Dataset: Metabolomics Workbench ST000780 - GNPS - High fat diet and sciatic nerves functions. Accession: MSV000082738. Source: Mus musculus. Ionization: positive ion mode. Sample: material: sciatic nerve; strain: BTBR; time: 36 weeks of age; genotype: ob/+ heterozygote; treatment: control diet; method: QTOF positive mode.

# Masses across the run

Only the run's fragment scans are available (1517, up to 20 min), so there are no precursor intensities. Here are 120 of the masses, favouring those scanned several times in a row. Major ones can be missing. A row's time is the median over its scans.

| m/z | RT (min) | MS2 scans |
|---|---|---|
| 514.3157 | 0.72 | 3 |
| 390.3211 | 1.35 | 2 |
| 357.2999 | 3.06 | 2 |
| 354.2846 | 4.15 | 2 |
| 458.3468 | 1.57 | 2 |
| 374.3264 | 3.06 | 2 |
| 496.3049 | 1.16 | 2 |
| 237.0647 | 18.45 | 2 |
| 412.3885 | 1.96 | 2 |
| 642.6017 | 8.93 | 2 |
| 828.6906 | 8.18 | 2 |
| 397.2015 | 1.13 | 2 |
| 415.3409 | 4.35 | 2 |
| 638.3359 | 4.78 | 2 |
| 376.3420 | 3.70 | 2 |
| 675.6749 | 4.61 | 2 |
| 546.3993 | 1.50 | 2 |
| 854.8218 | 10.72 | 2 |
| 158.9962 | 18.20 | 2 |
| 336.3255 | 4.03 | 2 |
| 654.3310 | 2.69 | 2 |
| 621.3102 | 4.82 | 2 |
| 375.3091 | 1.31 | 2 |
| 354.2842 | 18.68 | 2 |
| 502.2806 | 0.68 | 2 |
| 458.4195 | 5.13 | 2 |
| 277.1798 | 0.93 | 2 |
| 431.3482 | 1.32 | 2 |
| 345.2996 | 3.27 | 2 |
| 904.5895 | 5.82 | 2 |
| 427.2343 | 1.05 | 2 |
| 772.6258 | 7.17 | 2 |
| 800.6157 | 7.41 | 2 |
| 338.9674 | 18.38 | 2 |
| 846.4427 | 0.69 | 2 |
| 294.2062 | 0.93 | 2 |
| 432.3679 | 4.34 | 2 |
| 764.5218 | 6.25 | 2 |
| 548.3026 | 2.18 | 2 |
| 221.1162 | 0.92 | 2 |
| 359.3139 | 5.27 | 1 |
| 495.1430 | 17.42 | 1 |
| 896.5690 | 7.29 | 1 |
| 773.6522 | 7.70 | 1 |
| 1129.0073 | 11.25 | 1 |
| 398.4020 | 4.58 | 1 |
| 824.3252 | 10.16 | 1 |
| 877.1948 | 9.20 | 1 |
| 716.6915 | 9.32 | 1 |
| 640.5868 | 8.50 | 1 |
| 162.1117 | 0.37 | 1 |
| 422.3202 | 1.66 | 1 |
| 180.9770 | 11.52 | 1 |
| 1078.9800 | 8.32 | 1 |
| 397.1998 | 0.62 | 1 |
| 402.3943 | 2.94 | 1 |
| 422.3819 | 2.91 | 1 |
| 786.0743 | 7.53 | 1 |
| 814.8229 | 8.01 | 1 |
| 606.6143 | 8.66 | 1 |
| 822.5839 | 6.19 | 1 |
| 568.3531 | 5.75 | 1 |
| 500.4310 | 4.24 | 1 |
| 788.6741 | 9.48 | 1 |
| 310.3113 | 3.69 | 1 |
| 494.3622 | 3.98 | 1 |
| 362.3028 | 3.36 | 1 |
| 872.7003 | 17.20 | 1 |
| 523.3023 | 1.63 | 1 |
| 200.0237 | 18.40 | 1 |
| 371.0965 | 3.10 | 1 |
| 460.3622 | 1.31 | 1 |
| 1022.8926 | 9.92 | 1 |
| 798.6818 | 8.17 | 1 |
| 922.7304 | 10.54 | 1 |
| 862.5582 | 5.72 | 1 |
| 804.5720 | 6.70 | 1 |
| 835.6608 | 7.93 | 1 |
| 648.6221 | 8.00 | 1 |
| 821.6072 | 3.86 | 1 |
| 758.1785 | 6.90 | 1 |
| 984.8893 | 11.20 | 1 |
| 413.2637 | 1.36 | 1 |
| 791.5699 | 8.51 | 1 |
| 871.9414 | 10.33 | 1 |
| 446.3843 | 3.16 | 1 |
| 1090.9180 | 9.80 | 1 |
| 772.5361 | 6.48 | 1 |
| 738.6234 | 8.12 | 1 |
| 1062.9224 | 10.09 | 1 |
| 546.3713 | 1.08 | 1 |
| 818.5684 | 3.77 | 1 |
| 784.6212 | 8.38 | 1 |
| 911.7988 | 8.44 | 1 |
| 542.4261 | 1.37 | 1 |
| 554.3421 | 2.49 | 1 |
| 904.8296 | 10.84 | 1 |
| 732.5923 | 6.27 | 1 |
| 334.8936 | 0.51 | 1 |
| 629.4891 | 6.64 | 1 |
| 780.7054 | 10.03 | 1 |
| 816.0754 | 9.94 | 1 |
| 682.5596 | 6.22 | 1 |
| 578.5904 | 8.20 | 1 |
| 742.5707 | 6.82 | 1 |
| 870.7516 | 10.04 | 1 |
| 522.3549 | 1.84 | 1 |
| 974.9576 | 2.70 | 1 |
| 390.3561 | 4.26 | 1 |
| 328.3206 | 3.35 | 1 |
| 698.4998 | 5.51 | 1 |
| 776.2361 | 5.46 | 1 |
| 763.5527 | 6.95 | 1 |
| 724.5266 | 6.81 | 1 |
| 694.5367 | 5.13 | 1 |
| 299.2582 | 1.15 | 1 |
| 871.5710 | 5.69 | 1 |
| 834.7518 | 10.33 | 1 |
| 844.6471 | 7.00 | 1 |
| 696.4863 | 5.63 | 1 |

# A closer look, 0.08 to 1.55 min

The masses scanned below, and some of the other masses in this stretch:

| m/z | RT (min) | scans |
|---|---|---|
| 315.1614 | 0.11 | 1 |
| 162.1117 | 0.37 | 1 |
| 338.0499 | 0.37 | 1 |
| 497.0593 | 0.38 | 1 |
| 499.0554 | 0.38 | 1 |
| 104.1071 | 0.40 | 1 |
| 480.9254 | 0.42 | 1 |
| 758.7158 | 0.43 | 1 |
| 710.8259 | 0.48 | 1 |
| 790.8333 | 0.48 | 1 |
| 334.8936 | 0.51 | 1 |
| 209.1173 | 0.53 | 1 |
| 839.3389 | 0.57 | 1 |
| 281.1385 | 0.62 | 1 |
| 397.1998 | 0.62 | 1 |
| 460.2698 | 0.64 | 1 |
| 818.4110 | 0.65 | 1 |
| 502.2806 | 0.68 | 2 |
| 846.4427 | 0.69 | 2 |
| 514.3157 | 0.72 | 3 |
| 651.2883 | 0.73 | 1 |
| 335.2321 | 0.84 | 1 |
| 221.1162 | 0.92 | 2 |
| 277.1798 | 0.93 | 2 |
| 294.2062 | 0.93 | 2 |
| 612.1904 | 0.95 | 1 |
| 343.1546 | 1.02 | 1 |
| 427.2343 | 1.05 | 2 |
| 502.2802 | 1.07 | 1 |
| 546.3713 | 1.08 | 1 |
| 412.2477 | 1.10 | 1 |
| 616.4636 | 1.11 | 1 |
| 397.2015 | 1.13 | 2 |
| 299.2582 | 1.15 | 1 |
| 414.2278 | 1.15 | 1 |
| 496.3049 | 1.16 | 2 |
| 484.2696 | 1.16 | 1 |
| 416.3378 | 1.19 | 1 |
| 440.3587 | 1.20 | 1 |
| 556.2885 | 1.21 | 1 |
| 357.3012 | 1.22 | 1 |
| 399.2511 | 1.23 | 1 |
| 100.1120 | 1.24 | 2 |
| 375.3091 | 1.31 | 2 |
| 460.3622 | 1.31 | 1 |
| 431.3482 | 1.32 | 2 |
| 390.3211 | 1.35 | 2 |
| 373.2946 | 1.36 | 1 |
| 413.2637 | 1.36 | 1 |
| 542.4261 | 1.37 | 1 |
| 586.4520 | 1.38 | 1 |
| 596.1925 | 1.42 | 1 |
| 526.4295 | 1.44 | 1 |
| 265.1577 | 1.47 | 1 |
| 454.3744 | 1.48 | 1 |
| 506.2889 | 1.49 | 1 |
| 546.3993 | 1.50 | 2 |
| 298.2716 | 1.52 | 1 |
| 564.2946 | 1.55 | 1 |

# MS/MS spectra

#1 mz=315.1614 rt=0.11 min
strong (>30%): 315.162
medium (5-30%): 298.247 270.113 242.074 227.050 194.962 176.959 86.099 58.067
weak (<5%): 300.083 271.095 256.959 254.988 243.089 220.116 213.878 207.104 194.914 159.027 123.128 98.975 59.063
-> Ion formula C19H24ClN2+; adduct and structure open.

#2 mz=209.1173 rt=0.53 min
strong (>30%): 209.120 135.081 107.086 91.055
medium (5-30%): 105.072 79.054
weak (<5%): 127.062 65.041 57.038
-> Ion formula C12H17O3+; adduct and structure open.
Peak assignments:
79.054: C6H7+
91.055: C7H7+
107.086: C8H11+
135.081: C9H11O+ (loss of C3H6O2)
209.120: C12H17O3+ precursor

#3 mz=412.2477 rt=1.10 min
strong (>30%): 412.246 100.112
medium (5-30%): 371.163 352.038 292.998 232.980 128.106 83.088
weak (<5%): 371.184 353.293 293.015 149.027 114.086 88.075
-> Low-mass fragments fit 100.112 C6H14N+. Formula candidates: C25H34NO4+ 0.23.

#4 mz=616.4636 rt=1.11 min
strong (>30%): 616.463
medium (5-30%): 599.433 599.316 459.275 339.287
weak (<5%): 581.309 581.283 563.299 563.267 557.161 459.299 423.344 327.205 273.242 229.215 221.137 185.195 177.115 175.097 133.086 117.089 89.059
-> Best ion formula, uncertain: C30H66NO11+. This spectrum alone may not be enough to confirm it.

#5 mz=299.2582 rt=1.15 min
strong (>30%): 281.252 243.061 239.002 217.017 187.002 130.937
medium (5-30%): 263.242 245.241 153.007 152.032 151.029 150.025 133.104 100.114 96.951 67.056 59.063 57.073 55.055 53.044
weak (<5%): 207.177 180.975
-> Best ion formula, uncertain: C18H35O3+. Possibly formed in the source. Some main peaks are unassigned, so the spectrum may be mixed.

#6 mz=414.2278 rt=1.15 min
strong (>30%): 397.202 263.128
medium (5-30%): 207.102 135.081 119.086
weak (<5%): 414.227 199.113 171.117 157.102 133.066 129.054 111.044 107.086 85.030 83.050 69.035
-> Likely formula C24H28O5 ([M+NH4]+, ion C24H32NO5+).
Peak assignments:
119.086: C9H11+
135.081: C9H11O+
207.102: C12H15O3+
263.128: C15H19O4+
397.202: C24H29O5+ (loss of NH3)
414.227: C24H32NO5+ precursor

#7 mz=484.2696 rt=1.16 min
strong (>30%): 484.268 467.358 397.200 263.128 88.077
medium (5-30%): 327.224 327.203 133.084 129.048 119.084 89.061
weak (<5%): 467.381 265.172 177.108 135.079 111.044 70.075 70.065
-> Low-mass fragments fit 89.061 C4H9O2+, 88.077 C4H10NO+.

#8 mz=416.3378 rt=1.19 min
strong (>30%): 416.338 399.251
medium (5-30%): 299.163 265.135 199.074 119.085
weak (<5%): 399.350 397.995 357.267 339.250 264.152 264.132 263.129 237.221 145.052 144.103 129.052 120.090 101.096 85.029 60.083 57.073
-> Best ion formula, uncertain: C23H46NO5+.

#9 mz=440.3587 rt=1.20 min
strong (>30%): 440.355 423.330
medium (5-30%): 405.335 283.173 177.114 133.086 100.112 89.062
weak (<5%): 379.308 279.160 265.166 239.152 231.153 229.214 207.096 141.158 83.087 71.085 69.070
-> Tentatively CCCCCCCCCCOCCOCCOCCOCCOCCOCCO or a related isomer (C22H46O7, [M+NH4]+).
Peak assignments:
133.086: C6H13O3+
177.114: C8H17O4+
379.308: C20H43O6+ (loss of C2H7NO)
423.330: C22H47O7+ (loss of NH3)
440.355: C22H50NO7+ precursor

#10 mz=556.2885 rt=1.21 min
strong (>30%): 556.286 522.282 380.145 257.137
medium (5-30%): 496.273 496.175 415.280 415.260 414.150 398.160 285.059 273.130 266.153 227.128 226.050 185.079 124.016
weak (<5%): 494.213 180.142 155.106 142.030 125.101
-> Mass differences fit C2H4O2 to 496.273. Formula candidates: C24H47NO11P+ 0.09.

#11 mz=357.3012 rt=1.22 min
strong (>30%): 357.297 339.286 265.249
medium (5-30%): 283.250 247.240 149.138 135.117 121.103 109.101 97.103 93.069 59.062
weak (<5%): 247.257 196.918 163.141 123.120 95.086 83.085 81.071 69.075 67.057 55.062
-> Ion formula C21H41O4+; adduct and structure open. This scan alone may not settle the call.

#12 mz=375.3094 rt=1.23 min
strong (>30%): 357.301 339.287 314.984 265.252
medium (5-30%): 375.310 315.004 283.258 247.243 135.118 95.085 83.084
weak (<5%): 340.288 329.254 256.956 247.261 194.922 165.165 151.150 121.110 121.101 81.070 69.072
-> A weak lead: MG 18:0;O, C21H42O5, [M+H]+.
Peak assignments:
83.084: C6H11+
95.085: C7H11+
135.118: C10H15+
165.165: C12H21+
247.243: C18H31+
265.252: C18H33O+
357.301: C21H41O4+ (loss of H2O)
375.310: C21H43O5+ precursor

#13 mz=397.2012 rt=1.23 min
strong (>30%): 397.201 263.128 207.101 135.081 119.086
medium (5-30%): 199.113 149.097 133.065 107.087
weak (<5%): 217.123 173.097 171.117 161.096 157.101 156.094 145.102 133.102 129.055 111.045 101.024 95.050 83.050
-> Elutes with scan 6, and together they fit one molecule, C24H28O5, as [M+NH4]+ there and [M+H]+ here. The ion is then C24H29O5+.
Peak assignments:
83.050: C5H7O+
95.050: C6H7O+
101.024: C4H5O3+
107.087: C8H11+
111.045: C6H7O2+
119.086: C9H11+
129.055: C6H9O3+
133.065: C9H9O+
133.102: C10H13+
135.081: C9H11O+
145.102: C11H13+
149.097: C10H13O+
157.101: C12H13+
161.096: C11H13O+
171.117: C13H15+
173.097: C12H13O+
199.113: C14H15O+
207.101: C12H15O3+
217.123: C14H17O2+
263.128: C15H19O4+
397.201: C24H29O5+ precursor
Ranked candidates for C24H30O6 [M+H-H2O]+:
Dimethyldibenzylidene sorbitol, Cc1ccc(C2OC3COC(c4ccc(C)c(C)c4)OC3C(C(O)CO)O2)cc1C, p=0.10
Cc1cc(C)cc(C2OC3COC(c4cc(C)cc(C)c4)OC3C(C(O)CO)O2)c1, p=0.03
not listed, p=0.87

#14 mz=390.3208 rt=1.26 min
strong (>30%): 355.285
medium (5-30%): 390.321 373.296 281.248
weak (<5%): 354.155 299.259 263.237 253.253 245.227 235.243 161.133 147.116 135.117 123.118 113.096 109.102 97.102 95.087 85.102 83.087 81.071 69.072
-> Likely formula C21H40O5 ([M+NH4]+, ion C21H44NO5+). Likely class: Glycerolipids.
Peak assignments:
263.237: C18H31O+
281.248: C18H33O2+
355.285: C21H39O4+ (loss of H2O + NH3)
373.296: C21H41O5+ (loss of NH3)
390.321: C21H44NO5+ precursor

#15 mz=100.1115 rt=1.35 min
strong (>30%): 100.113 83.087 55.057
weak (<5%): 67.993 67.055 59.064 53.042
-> Ion formula C6H14N+; adduct and structure open.

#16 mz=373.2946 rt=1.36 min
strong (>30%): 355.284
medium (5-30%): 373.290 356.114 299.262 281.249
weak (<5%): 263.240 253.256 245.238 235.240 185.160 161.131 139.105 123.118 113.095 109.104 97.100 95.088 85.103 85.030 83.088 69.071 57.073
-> Comes out with scan 14, and the two masses fit one molecule, C21H40O5, as [M+NH4]+ there and [M+H]+ here. A weak lead: MG 18:1;O, C21H40O5, [M+H]+.
Peak assignments:
281.249: C18H33O2+ (loss of C3H8O3)
355.284: C21H39O4+ (loss of H2O)

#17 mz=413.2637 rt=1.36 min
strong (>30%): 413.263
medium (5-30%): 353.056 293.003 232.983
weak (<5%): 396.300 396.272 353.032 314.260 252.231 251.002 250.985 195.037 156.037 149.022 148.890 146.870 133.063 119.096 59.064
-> Appears at about the same time as scan 12, and the two masses fit one molecule, C21H42O5, as [M+H]+ there and [M+K]+ here. From this scan alone: Best ion formula, uncertain: C24H38NaO4+.

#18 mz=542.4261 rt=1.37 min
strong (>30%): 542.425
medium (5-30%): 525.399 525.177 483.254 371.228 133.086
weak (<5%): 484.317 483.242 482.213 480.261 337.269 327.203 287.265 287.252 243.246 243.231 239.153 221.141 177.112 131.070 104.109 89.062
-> Likely formula C27H56O9 ([M+NH4]+, ion C27H60NO9+).
Peak assignments:
133.086: C6H13O3+
177.112: C8H17O4+
243.231: C15H31O2+
327.203: C14H31O8+
371.228: C16H35O9+
525.399: C27H57O9+ (loss of NH3)
542.425: C27H60NO9+ precursor
Ranked candidates for C27H56O9 [M+NH4]+:
CCCCCCCCCCCOCCOCCOCCOCCOCCOCCOCCOCCO, p=0.46
not listed, p=0.54

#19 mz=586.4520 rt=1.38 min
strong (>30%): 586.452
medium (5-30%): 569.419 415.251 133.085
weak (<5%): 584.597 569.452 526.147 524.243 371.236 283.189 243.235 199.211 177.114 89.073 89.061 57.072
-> Likely formula C29H60O10 ([M+NH4]+, ion C29H64NO10+).

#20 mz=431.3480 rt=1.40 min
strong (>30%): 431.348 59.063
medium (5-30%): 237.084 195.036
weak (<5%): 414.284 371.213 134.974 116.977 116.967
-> Ion formula C23H47N2O5+; adduct and structure open. Another ion of the same compound would help confirm this. Some main peaks are unassigned, so the spectrum may be mixed.

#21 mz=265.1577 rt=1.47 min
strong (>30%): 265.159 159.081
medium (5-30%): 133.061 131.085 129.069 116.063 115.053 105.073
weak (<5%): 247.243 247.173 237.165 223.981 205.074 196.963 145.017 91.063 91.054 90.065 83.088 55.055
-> Likely formula C19H20O ([M+H]+, ion C19H21O+).
Peak assignments:
91.054: C7H7+
115.053: C9H7+
129.069: C10H9+
131.085: C10H11+
159.081: C11H11O+
237.165: C18H21+ (loss of CO)
265.159: C19H21O+ precursor

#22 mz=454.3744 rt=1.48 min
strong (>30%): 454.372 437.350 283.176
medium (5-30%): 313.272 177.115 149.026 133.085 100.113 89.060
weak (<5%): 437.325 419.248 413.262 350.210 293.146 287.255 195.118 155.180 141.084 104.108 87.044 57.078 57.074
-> Likely formula C23H48O7 ([M+NH4]+, ion C23H52NO7+). Likely class: Organooxygen compounds.
Peak assignments:
89.060: C4H9O2+
133.085: C6H13O3+
283.176: C12H27O7+
437.350: C23H49O7+ (loss of NH3)
454.372: C23H52NO7+ precursor
Ranked candidates for C23H48O7 [M+NH4]+:
CCCCCCCCCCCOCCOCCOCCOCCOCCOCCO, p=0.39
CCCCCCCCCC(C)OCCOCCOCCOCCOCCOCCO (in silico), p=0.03
not listed, p=0.58

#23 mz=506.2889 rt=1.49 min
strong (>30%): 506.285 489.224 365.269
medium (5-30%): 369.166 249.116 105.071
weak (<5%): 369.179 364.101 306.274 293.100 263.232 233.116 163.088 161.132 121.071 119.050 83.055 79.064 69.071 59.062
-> Best ion formula, uncertain: C24H45NO8P+.
Peak assignments:
105.071: C8H9+
365.269: C22H37O4+
369.166: C15H30O8P+
506.285: C24H45NO8P+ precursor

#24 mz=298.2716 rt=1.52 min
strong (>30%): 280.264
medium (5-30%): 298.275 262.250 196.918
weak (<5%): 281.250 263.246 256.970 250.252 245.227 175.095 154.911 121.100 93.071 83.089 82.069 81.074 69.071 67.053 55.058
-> A weak lead: SPB 18:2;O2, C18H35NO2, [M+H]+.
Peak assignments:
280.264: C18H34NO+ (loss of H2O)
298.275: C18H36NO2+ precursor

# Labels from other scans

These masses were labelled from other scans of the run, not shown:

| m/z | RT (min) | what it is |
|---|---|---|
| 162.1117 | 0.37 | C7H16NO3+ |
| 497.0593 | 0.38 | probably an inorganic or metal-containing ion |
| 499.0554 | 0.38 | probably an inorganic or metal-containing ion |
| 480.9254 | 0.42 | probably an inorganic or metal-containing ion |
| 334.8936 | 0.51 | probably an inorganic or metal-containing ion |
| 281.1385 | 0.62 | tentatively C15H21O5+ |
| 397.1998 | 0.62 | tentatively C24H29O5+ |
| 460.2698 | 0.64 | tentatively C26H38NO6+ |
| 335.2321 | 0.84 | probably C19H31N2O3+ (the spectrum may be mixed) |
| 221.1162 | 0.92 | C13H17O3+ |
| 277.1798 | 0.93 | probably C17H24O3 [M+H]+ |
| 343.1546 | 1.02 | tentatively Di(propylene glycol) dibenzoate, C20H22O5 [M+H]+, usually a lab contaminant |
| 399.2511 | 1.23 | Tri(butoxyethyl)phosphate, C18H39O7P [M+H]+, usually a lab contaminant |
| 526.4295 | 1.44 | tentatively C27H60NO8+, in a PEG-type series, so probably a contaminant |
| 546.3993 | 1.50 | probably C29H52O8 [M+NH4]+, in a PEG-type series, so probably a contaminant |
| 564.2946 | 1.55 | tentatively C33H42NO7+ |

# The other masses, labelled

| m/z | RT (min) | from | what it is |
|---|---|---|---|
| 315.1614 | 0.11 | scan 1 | probably C19H24ClN2+ |
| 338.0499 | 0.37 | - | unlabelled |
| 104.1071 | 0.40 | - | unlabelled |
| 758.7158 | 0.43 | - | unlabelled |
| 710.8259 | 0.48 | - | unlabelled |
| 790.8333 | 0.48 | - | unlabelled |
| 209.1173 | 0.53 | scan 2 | C12H17O3+ |
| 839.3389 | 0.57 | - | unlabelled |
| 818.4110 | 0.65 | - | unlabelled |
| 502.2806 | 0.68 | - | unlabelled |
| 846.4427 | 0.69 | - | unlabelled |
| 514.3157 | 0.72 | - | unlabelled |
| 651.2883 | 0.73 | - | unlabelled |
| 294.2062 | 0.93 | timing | probably [M+NH4]+ of the molecule that gives 277.1798 (C17H24O3) |
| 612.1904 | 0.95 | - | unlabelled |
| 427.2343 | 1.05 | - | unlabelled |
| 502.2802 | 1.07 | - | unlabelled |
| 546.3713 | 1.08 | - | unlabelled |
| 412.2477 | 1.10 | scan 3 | unlabelled |
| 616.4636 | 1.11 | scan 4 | tentatively C30H66NO11+ |
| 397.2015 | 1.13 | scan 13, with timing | probably [M+H]+ of the molecule that gives 414.2278 (C24H28O5) |
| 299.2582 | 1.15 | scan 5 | tentatively C18H35O3+ (the spectrum may be mixed) |
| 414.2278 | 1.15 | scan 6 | probably C24H28O5 [M+NH4]+ |
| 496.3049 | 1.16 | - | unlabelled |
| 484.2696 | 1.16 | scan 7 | unlabelled |
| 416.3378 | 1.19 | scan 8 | tentatively C23H46NO5+ |
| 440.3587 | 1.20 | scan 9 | tentatively CCCCCCCCCCOCCOCCOCCOCCOCCOCCO or an isomer, C22H46O7 [M+NH4]+, usually a lab contaminant |
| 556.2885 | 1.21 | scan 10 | unlabelled |
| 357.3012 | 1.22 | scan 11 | probably C21H41O4+ |
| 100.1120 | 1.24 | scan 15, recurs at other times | probably C6H14N+ (perhaps background, or a peak's tail) |
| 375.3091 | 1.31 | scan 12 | tentatively MG 18:0;O, C21H42O5 [M+H]+ |
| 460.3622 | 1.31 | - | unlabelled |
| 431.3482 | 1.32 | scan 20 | probably C23H47N2O5+ (the spectrum may be mixed) |
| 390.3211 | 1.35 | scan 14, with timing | probably [M+NH4]+ of the molecule that gives 373.2946 (tentatively MG 18:1;O) |
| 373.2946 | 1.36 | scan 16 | tentatively MG 18:1;O, C21H40O5 [M+H]+ |
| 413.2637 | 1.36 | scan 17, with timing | tentatively C24H38NaO4+, though it may just be [M+K]+ of the molecule that gives 375.3091 (tentatively MG 18:0;O) |
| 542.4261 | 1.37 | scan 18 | probably C27H56O9 [M+NH4]+, in a PEG-type series, so probably a contaminant |
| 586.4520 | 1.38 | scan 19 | probably C29H60O10 [M+NH4]+, in a PEG-type series, so probably a contaminant |
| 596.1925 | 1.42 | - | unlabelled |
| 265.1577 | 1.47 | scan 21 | probably C19H20O [M+H]+ |
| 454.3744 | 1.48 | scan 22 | probably C23H48O7 [M+NH4]+, in a PEG-type series, so probably a contaminant |
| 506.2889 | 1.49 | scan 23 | tentatively C24H45NO8P+ |
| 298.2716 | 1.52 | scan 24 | tentatively SPB 18:2;O2, C18H35NO2 [M+H]+ |

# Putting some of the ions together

- At 0.93 min, 2 masses probably come from one molecule, C17H24O3: 277.1798 [M+H]+ and 294.2062 [M+NH4]+.
- At 1.15 min, 2 masses probably come from one molecule, C24H28O5: 414.2278 [M+NH4]+ and 397.2015 [M+H]+.
- At 1.36 min, 2 masses probably come from one molecule, tentatively MG 18:1;O (C21H40O5): 373.2946 [M+H]+ and 390.3211 [M+NH4]+.